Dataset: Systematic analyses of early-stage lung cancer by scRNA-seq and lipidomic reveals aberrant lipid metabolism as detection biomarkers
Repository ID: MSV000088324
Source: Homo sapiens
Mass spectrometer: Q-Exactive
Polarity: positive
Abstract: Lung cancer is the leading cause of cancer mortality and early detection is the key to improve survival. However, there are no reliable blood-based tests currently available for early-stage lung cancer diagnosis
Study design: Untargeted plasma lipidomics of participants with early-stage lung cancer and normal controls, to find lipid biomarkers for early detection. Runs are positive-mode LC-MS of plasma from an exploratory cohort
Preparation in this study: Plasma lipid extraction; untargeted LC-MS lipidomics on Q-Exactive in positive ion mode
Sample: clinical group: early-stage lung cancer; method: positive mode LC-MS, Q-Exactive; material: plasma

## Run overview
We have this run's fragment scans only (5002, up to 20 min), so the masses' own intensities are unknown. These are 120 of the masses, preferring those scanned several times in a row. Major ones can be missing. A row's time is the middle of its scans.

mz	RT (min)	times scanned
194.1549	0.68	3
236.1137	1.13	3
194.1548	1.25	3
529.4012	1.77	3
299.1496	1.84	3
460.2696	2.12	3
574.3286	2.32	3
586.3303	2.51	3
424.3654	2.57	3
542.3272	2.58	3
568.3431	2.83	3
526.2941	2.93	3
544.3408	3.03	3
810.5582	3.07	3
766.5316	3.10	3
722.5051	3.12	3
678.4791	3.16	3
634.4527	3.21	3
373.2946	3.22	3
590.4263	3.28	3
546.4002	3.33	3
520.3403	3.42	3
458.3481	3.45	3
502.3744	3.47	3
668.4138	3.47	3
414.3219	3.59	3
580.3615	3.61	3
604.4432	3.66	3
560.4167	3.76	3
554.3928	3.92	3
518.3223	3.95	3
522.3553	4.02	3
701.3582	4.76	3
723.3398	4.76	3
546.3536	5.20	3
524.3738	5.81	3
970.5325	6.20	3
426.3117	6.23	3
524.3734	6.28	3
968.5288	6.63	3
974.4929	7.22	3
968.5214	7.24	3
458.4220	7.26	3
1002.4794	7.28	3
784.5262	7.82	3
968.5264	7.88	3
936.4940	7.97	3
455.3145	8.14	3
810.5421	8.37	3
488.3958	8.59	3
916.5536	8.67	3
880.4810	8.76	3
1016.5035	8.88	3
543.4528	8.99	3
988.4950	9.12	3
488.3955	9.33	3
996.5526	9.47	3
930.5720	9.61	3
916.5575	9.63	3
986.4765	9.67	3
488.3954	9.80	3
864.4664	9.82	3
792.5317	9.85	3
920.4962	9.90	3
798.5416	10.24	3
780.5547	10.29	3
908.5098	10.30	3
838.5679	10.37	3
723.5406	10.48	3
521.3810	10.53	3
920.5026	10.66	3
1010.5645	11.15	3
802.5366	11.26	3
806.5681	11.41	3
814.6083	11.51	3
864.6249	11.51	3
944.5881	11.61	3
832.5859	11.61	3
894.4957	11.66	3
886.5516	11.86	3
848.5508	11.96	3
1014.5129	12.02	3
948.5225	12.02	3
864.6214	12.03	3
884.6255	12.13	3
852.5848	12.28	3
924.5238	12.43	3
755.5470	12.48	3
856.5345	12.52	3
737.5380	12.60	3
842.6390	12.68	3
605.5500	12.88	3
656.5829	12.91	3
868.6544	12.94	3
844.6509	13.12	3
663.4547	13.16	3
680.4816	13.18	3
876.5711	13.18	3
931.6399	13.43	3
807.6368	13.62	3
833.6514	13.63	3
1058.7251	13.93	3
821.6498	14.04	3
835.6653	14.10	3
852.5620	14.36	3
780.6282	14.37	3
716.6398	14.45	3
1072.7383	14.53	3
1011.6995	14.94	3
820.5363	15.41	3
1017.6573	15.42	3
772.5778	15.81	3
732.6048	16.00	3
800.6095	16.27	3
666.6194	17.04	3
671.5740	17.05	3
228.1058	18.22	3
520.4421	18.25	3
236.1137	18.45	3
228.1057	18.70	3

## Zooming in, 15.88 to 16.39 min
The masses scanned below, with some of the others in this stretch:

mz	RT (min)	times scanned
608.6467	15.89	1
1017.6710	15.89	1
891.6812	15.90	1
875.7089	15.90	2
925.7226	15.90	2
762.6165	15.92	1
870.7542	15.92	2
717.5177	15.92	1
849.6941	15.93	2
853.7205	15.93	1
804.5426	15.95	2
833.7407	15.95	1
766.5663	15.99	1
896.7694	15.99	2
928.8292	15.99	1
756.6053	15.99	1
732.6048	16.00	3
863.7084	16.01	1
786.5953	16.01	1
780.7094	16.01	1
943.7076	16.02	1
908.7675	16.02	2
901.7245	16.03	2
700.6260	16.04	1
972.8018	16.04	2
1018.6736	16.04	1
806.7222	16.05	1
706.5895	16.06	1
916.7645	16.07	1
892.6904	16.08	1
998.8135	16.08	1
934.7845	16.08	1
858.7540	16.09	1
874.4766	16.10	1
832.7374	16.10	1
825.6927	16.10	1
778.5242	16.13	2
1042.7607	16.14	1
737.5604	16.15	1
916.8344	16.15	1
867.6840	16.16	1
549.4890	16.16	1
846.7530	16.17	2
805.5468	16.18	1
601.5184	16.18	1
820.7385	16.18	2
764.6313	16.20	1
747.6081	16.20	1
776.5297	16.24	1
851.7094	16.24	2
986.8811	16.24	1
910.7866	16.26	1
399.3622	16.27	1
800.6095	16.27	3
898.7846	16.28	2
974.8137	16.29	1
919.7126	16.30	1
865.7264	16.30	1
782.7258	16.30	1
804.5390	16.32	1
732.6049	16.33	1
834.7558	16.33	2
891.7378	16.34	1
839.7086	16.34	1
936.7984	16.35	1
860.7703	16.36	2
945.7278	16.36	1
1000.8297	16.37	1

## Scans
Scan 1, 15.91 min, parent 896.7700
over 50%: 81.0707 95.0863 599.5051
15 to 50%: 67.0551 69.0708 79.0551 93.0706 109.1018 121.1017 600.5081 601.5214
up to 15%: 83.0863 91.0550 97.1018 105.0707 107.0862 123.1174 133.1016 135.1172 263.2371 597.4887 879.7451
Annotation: triacylglycerol; TG 54:6; C57H98O6; [M+NH4]+. Only the total of carbons and double bonds is known.
Peak formulas, by exact mass: 879.7451 C57H99O6+; 601.5214 C39H69O4+; 599.5051 C39H67O4+; 597.4887 C39H65O4+; 263.2371 C18H31O+; 135.1172 C10H15+; 133.1016 C10H13+; 123.1174 C9H15+; 121.1017 C9H13+; 109.1018 C8H13+; 107.0862 C8H11+; 105.0707 C8H9+; 97.1018 C7H13+; 95.0863 C7H11+; 93.0706 C7H9+; 91.0550 C7H7+; 83.0863 C6H11+; 81.0707 C6H9+; 79.0551 C6H7+; 69.0708 C5H9+; 67.0551 C5H7+

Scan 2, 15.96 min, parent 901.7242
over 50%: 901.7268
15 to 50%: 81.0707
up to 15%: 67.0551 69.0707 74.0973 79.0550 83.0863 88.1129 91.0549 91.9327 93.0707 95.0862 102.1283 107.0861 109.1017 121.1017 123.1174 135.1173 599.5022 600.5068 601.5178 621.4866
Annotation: Comes out with scan 1, and the two masses fit one molecule, C57H98O6, as [M+NH4]+ there and [M+Na]+ here. That would make the ion C57H98NaO6+.
Peak formulas, by exact mass: 901.7268 C57H98NaO6+ precursor; 601.5178 C37H70NaO4+; 135.1173 C10H15+; 123.1174 C9H15+; 121.1017 C9H13+; 109.1017 C8H13+; 107.0861 C8H11+; 95.0862 C7H11+; 93.0707 C7H9+; 91.0549 C7H7+; 83.0863 C6H11+; 81.0707 C6H9+; 79.0550 C6H7+; 69.0707 C5H9+; 67.0551 C5H7+

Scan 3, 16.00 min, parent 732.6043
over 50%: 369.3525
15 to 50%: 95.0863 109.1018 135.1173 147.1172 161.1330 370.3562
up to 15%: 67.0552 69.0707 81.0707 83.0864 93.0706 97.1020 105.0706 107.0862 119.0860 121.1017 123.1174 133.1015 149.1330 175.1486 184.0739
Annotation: Small ions: 149.1330 C11H17+, 135.1173 C10H15+, 123.1174 C9H15+, 121.1017 C9H13+, 119.0860 C9H11+, 109.1018 C8H13+, 107.0862 C8H11+, 105.0706 C8H9+, 97.1020 C7H13+, 95.0863 C7H11+, 93.0706 C7H9+, 83.0864 C6H11+, 81.0707 C6H9+, 69.0707 C5H9+, 67.0552 C5H7+.

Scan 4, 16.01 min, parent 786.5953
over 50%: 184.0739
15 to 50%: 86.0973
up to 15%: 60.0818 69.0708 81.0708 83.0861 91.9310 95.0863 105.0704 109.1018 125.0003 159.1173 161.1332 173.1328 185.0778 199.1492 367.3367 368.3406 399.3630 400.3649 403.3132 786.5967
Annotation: Best ion formula, uncertain: C44H85NO8P+. A better scan would help confirm this. (p = 0.57).
Peak formulas, by exact mass: 786.5967 C44H85NO8P+ precursor; 399.3630 C28H47O+; 367.3367 C27H43+; 184.0739 C5H15NO4P+; 159.1173 C12H15+; 125.0003 C2H6O4P+; 86.0973 C5H12N+

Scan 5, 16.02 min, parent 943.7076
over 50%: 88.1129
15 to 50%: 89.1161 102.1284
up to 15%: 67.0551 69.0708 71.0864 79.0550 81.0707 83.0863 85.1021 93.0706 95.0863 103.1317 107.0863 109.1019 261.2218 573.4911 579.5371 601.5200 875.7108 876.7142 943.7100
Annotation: Best ion formula, uncertain: C59H100KO6+. This ion alone may not settle the call. Much of the strong signal is not assigned to this ion.

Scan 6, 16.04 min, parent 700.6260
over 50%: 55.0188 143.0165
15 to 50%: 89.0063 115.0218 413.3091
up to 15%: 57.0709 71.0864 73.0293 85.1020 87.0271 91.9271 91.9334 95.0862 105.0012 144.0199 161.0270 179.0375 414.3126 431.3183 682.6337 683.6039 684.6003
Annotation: Best ion formula, uncertain: C42H86NO4S+. (p = 0.58).
Peak formulas, by exact mass: 683.6039 C42H83O4S+; 161.0270 C6H9O3S+; 143.0165 C6H7O2S+; 115.0218 C5H7OS+; 89.0063 C3H5OS+; 73.0293 C3H5O2+; 71.0864 C5H11+; 55.0188 C3H3O+
Ranked candidates for C42H82O4S [M+NH4]+: 20% CC(C)CCCCCCCCCCCCCCCOC(=O)CCSCCC(=O)OCCCCCCCCCCCCCCCC(C)C; 11% octadecyl 3-(3-octadecoxy-3-oxopropyl)sulfanylpropanoate, CCCCCCCCCCCCCCCCCCOC(=O)CCSCCC(=O)OCCCCCCCCCCCCCCCCCC; 7% CCCCCCCCC(CCCCCCCC)COC(=O)CCSCCC(=O)OCC(CCCCCCCC)CCCCCCCC; 62% something else

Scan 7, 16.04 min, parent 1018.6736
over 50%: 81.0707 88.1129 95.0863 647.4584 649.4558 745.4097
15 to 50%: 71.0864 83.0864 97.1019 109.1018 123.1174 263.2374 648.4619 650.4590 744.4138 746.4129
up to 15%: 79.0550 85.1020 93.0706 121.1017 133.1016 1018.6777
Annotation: Small ions: 133.1016 C10H13+, 123.1174 C9H15+, 121.1017 C9H13+, 109.1018 C8H13+, 97.1019 C7H13+, 95.0863 C7H11+, 93.0706 C7H9+, 88.1129 C5H14N+, 85.1020 C6H13+, 83.0864 C6H11+, 81.0707 C6H9+, 79.0550 C6H7+, 71.0864 C5H11+.

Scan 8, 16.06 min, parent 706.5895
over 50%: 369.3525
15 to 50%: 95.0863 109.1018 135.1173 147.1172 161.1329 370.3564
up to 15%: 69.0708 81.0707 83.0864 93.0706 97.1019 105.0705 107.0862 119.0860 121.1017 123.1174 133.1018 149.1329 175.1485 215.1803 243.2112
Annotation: Small ions: 135.1173 C10H15+, 133.1018 C10H13+, 123.1174 C9H15+, 121.1017 C9H13+, 119.0860 C9H11+, 109.1018 C8H13+, 107.0862 C8H11+, 105.0705 C8H9+, 97.1019 C7H13+, 95.0863 C7H11+, 93.0706 C7H9+, 83.0864 C6H11+, 81.0707 C6H9+, 69.0708 C5H9+.

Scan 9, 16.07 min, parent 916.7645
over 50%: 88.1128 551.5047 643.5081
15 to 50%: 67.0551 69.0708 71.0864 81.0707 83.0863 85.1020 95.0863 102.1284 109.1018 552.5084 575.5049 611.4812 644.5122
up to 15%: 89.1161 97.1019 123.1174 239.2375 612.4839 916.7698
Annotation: Small ions: 123.1174 C9H15+, 109.1018 C8H13+, 102.1284 C6H16N+, 97.1019 C7H13+, 95.0863 C7H11+, 88.1128 C5H14N+, 85.1020 C6H13+, 83.0863 C6H11+, 81.0707 C6H9+, 71.0864 C5H11+, 69.0708 C5H9+, 67.0551 C5H7+.

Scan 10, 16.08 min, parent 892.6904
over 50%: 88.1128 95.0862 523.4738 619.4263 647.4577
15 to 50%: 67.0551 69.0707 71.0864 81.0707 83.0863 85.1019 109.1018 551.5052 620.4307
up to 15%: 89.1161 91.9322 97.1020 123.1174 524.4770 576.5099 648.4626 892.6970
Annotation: Small ions: 123.1174 C9H15+, 109.1018 C8H13+, 97.1020 C7H13+, 95.0862 C7H11+, 88.1128 C5H14N+, 85.1019 C6H13+, 83.0863 C6H11+, 81.0707 C6H9+, 71.0864 C5H11+, 69.0707 C5H9+, 67.0551 C5H7+.

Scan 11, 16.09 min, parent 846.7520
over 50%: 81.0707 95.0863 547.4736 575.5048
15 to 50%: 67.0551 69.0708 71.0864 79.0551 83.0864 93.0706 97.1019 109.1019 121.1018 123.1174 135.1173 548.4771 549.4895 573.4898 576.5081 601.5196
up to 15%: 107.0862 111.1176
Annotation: triacylglycerol; TG 50:3; C53H96O6; [M+NH4]+. Sum composition; the individual chains are not resolved.
Peak formulas, by exact mass: 601.5196 C39H69O4+; 575.5048 C37H67O4+; 573.4898 C37H65O4+; 549.4895 C35H65O4+; 547.4736 C35H63O4+; 135.1173 C10H15+; 123.1174 C9H15+; 121.1018 C9H13+; 111.1176 C8H15+; 109.1019 C8H13+; 107.0862 C8H11+; 97.1019 C7H13+; 95.0863 C7H11+; 93.0706 C7H9+; 83.0864 C6H11+; 81.0707 C6H9+; 79.0551 C6H7+; 71.0864 C5H11+; 69.0708 C5H9+; 67.0551 C5H7+

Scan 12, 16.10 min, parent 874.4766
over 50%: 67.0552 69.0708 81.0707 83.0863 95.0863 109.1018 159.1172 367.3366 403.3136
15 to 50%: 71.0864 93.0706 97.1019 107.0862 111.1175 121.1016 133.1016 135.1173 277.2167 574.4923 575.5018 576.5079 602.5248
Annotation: Small ions: 135.1173 C10H15+, 133.1016 C10H13+, 121.1016 C9H13+, 111.1175 C8H15+, 109.1018 C8H13+, 107.0862 C8H11+, 97.1019 C7H13+, 95.0863 C7H11+, 93.0706 C7H9+, 83.0863 C6H11+, 81.0707 C6H9+, 71.0864 C5H11+, 69.0708 C5H9+, 67.0552 C5H7+.

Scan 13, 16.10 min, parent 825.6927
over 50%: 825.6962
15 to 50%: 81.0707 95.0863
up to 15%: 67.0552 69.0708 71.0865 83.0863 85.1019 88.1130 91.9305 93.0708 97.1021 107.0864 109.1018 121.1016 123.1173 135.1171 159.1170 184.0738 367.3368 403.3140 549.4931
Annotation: Small ions: 123.1173 C9H15+, 121.1016 C9H13+, 109.1018 C8H13+, 107.0864 C8H11+, 97.1021 C7H13+, 95.0863 C7H11+, 93.0708 C7H9+, 88.1130 C5H14N+, 85.1019 C6H13+, 83.0863 C6H11+, 81.0707 C6H9+, 71.0865 C5H11+, 69.0708 C5H9+, 67.0552 C5H7+.

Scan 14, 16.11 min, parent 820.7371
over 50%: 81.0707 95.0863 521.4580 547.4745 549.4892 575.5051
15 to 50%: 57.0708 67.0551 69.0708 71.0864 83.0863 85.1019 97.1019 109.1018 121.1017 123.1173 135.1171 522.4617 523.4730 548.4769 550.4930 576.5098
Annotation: Level 3: TG 48:2 | C51H94O6 | [M+NH4]+. Sum composition; the individual chains are not resolved.
Peak formulas, by exact mass: 575.5051 C37H67O4+; 549.4892 C35H65O4+; 547.4745 C35H63O4+; 523.4730 C33H63O4+; 521.4580 C33H61O4+; 135.1171 C10H15+; 123.1173 C9H15+; 121.1017 C9H13+; 109.1018 C8H13+; 97.1019 C7H13+; 95.0863 C7H11+; 85.1019 C6H13+; 83.0863 C6H11+; 81.0707 C6H9+; 71.0864 C5H11+; 69.0708 C5H9+; 67.0551 C5H7+; 57.0708 C4H9+

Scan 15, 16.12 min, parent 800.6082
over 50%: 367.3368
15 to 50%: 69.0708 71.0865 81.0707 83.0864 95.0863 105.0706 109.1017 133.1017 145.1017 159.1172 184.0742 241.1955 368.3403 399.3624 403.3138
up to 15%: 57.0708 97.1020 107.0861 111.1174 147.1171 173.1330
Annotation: Small ions: 145.1017 C11H13+, 133.1017 C10H13+, 111.1174 C8H15+, 109.1017 C8H13+, 107.0861 C8H11+, 105.0706 C8H9+, 97.1020 C7H13+, 95.0863 C7H11+, 83.0864 C6H11+, 81.0707 C6H9+, 71.0865 C5H11+, 69.0708 C5H9+, 57.0708 C4H9+.

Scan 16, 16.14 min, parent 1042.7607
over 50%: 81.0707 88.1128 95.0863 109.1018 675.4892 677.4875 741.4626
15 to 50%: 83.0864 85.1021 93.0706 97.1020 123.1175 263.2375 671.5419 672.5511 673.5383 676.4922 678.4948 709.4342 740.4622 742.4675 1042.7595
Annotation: Small ions: 123.1175 C9H15+, 109.1018 C8H13+, 97.1020 C7H13+, 95.0863 C7H11+, 93.0706 C7H9+, 88.1128 C5H14N+, 85.1021 C6H13+, 83.0864 C6H11+, 81.0707 C6H9+.

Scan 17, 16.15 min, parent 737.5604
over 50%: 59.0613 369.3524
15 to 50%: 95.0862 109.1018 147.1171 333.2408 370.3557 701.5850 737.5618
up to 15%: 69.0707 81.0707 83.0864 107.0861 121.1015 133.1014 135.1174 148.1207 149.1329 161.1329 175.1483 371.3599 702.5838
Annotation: Precursor loses HCl to 701.5850. Small ions: 135.1174 C10H15+, 121.1015 C9H13+, 109.1018 C8H13+, 107.0861 C8H11+, 95.0862 C7H11+, 83.0864 C6H11+, 81.0707 C6H9+, 69.0707 C5H9+, 59.0613 C2H7N2+.

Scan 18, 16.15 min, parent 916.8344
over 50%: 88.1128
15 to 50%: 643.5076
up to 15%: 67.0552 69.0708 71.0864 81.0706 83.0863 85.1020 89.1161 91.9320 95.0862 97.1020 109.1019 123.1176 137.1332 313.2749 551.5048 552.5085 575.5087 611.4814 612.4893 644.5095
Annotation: Small ions: 95.0862 C7H11+, 88.1128 C5H14N+, 81.0706 C6H9+, 71.0864 C5H11+.

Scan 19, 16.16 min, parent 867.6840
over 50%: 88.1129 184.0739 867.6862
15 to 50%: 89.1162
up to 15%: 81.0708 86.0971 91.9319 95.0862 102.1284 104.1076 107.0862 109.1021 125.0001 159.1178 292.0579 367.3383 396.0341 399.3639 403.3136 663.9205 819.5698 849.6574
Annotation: Appears at about the same time as scan 11, and the two masses fit one molecule, C53H96O6, as [M+NH4]+ there and [M+K]+ here. From this scan alone: Small ions: 159.1178 C12H15+, 102.1284 C6H16N+, 88.1129 C5H14N+, 86.0971 C5H12N+.

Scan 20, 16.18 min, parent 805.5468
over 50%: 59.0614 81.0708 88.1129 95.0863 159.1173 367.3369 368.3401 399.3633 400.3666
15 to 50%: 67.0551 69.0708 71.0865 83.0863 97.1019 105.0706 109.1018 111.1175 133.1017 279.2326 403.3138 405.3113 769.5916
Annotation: Small ions: 133.1017 C10H13+, 111.1175 C8H15+, 109.1018 C8H13+, 105.0706 C8H9+, 97.1019 C7H13+, 95.0863 C7H11+, 88.1129 C5H14N+, 83.0863 C6H11+, 81.0708 C6H9+, 71.0865 C5H11+, 69.0708 C5H9+, 67.0551 C5H7+, 59.0614 C2H7N2+.

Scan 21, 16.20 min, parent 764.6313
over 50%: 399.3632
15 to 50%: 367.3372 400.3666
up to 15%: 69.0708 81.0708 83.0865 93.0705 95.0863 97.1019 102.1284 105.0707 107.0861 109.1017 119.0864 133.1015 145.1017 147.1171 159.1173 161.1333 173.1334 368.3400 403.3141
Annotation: Small ions: 105.0707 C8H9+, 102.1284 C6H16N+, 95.0863 C7H11+, 81.0708 C6H9+.

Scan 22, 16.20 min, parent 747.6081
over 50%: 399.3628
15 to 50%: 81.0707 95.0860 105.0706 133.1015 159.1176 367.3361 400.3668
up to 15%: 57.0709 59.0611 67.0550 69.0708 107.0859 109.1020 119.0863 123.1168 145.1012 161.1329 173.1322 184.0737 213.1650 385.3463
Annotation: Ranked ion formulas (unconfirmed): C41H83N2O9+, score 0.18. Small ions: 159.1176 C12H15+, 119.0863 C9H11+, 109.1020 C8H13+, 107.0859 C8H11+, 105.0706 C8H9+, 95.0860 C7H11+, 81.0707 C6H9+, 69.0708 C5H9+, 67.0550 C5H7+, 59.0611 C2H7N2+, 57.0709 C4H9+.

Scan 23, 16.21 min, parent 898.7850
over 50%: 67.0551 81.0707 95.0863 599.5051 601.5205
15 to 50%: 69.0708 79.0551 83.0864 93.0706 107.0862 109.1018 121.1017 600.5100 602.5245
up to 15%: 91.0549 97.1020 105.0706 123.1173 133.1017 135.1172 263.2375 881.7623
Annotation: [M+NH4]+ of TG 54:5, C57H100O6 (rule-based lipid annotation).
Peak formulas, by exact mass: 881.7623 C57H101O6+; 601.5205 C39H69O4+; 599.5051 C39H67O4+; 263.2375 C18H31O+; 135.1172 C10H15+; 133.1017 C10H13+; 123.1173 C9H15+; 121.1017 C9H13+; 109.1018 C8H13+; 107.0862 C8H11+; 105.0706 C8H9+; 97.1020 C7H13+; 95.0863 C7H11+; 93.0706 C7H9+; 91.0549 C7H7+; 83.0864 C6H11+; 81.0707 C6H9+; 79.0551 C6H7+; 69.0708 C5H9+; 67.0551 C5H7+

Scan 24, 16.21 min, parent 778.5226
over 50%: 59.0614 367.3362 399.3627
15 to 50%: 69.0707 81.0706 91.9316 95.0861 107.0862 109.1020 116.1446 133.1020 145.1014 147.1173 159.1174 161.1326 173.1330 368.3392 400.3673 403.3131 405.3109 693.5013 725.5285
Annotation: Small ions: 159.1174 C12H15+, 147.1173 C11H15+, 133.1020 C10H13+, 116.1446 C7H18N+, 109.1020 C8H13+, 107.0862 C8H11+, 95.0861 C7H11+, 81.0706 C6H9+, 69.0707 C5H9+, 59.0614 C2H7N2+.

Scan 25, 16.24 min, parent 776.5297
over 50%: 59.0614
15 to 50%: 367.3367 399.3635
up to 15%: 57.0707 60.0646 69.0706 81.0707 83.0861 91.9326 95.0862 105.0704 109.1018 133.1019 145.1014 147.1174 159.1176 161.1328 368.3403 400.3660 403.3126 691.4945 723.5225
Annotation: Small ions: 159.1176 C12H15+, 95.0862 C7H11+, 81.0707 C6H9+, 59.0614 C2H7N2+.

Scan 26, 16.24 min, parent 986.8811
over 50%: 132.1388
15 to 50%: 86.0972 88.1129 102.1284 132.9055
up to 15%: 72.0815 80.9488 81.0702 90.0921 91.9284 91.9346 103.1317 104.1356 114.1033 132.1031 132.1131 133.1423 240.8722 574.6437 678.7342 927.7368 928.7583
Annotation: Small ions: 132.1388 C7H18NO+, 102.1284 C6H16N+, 88.1129 C5H14N+, 86.0972 C5H12N+. Possible markers: 86.0972 (leucine or isoleucine immonium).

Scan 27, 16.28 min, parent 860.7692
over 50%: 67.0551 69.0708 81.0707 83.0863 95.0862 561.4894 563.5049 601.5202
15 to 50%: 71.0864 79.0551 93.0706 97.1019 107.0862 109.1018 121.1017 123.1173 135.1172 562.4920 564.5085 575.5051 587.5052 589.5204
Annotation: triacylglycerol; TG 51:3; C54H98O6; [M+NH4]+. Only the total of carbons and double bonds is known.
Peak formulas, by exact mass: 601.5202 C39H69O4+; 589.5204 C38H69O4+; 587.5052 C38H67O4+; 575.5051 C37H67O4+; 563.5049 C36H67O4+; 561.4894 C36H65O4+; 135.1172 C10H15+; 123.1173 C9H15+; 121.1017 C9H13+; 109.1018 C8H13+; 107.0862 C8H11+; 97.1019 C7H13+; 95.0862 C7H11+; 93.0706 C7H9+; 83.0863 C6H11+; 81.0707 C6H9+; 79.0551 C6H7+; 71.0864 C5H11+; 69.0708 C5H9+; 67.0551 C5H7+

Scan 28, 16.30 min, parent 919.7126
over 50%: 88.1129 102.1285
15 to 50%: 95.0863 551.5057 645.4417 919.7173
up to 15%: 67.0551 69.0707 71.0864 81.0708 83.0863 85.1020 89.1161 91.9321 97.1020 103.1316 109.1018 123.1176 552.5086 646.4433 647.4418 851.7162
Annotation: Comes out with scan 23, and the two masses fit one molecule, C57H100O6, as [M+NH4]+ there and [M+K]+ here. So this ion is probably C57H100KO6+.

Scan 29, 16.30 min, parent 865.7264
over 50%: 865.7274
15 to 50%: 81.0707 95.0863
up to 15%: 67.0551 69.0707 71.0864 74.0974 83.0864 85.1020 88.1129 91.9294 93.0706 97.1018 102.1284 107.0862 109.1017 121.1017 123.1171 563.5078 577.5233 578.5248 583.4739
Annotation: Appears at about the same time as scan 27, and together they fit one molecule, C54H98O6, as [M+NH4]+ there and [M+Na]+ here. That would make the ion C54H98NaO6+.
Peak formulas, by exact mass: 865.7274 C54H98NaO6+ precursor; 123.1171 C9H15+; 121.1017 C9H13+; 109.1017 C8H13+; 107.0862 C8H11+; 97.1018 C7H13+; 95.0863 C7H11+; 93.0706 C7H9+; 85.1020 C6H13+; 83.0864 C6H11+; 81.0707 C6H9+; 71.0864 C5H11+; 69.0707 C5H9+; 67.0551 C5H7+

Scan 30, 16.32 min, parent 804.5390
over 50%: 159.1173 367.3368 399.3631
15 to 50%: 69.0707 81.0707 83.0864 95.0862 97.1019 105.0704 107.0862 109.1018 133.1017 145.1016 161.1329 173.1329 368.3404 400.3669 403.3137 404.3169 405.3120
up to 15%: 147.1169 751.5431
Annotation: Small ions: 133.1017 C10H13+, 109.1018 C8H13+, 107.0862 C8H11+, 105.0704 C8H9+, 97.1019 C7H13+, 95.0862 C7H11+, 83.0864 C6H11+, 81.0707 C6H9+, 69.0707 C5H9+.

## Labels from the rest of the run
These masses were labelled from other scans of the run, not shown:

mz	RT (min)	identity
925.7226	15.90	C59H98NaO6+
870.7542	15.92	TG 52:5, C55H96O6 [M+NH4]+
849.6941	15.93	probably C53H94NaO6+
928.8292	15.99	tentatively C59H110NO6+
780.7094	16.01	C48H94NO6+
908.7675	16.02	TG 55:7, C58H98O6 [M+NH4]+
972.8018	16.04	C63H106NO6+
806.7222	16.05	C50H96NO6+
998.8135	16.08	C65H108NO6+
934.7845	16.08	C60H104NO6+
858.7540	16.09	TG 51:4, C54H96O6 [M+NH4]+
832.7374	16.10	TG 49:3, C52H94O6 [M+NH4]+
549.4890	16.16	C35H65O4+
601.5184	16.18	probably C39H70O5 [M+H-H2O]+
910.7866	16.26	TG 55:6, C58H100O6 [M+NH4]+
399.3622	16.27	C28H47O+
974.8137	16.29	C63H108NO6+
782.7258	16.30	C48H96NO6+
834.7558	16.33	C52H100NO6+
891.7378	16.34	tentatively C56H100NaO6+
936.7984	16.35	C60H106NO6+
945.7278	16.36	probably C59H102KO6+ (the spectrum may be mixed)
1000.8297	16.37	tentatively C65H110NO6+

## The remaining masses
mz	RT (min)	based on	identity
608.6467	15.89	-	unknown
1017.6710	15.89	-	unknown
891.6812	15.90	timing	probably [M+K]+ of the molecule that gives 870.7542 (TG 52:5)
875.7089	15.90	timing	probably [M+Na]+ of the molecule that gives 870.7542 (TG 52:5)
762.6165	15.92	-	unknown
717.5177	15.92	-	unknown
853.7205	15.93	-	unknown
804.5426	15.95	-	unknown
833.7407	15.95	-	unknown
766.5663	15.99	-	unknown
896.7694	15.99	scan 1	TG 54:6, C57H98O6 [M+NH4]+
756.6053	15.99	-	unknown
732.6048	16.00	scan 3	unknown
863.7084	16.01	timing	probably [M+Na]+ of the molecule that gives 858.7540 (TG 51:4)
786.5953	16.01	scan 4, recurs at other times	tentatively C44H85NO8P+ (perhaps background, or a peak's tail)
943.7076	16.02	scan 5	tentatively C59H100KO6+ (the spectrum may be mixed)
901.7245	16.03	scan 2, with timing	probably [M+Na]+ of the molecule that gives 896.7694 (TG 54:6)
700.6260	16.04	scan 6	tentatively C42H86NO4S+
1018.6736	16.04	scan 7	unknown
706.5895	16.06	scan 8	unknown
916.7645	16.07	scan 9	unknown
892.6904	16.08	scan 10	unknown
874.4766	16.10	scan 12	unknown
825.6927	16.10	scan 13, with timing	probably [M+Na]+ of the molecule that gives 820.7385 (TG 48:2)
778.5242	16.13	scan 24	unknown
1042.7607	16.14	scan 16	unknown
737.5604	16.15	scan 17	unknown
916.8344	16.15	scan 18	unknown
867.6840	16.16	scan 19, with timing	probably [M+K]+ of the molecule that gives 846.7530 (TG 50:3)
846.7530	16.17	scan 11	TG 50:3, C53H96O6 [M+NH4]+
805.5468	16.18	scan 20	unknown
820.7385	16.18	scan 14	TG 48:2, C51H94O6 [M+NH4]+
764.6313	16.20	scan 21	unknown
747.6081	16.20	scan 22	unknown
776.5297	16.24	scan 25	unknown
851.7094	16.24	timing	probably [M+Na]+ of the molecule that gives 846.7530 (TG 50:3)
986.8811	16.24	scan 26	unknown
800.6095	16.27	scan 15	unknown
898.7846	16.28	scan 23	TG 54:5, C57H100O6 [M+NH4]+
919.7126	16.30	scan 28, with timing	probably [M+K]+ of the molecule that gives 898.7846 (TG 54:5)
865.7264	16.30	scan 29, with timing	probably [M+Na]+ of the molecule that gives 860.7703 (TG 51:3)
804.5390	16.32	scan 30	unknown
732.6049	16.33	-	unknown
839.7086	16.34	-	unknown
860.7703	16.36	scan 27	TG 51:3, C54H98O6 [M+NH4]+

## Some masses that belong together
- At 15.92 min, 3 masses probably come from one molecule, TG 52:5 (C55H96O6): 870.7542 [M+NH4]+, 875.7089 [M+Na]+ and 891.6812 [M+K]+.
- At 15.99 min, 2 masses probably come from one molecule, TG 54:6 (C57H98O6): 896.7694 [M+NH4]+ and 901.7245 [M+Na]+.
- At 16.09 min, 2 masses probably come from one molecule, TG 51:4 (C54H96O6): 858.7540 [M+NH4]+ and 863.7084 [M+Na]+.
- At 16.17 min, 3 masses probably come from one molecule, TG 50:3 (C53H96O6): 846.7530 [M+NH4]+, 851.7094 [M+Na]+ and 867.6840 [M+K]+.
- At 16.18 min, 2 masses probably come from one molecule, TG 48:2 (C51H94O6): 820.7385 [M+NH4]+ and 825.6927 [M+Na]+.
- At 16.28 min, 2 masses probably come from one molecule, TG 54:5 (C57H100O6): 898.7846 [M+NH4]+ and 919.7126 [M+K]+.
- At 16.36 min, 2 masses probably come from one molecule, TG 51:3 (C54H98O6): 860.7703 [M+NH4]+ and 865.7264 [M+Na]+.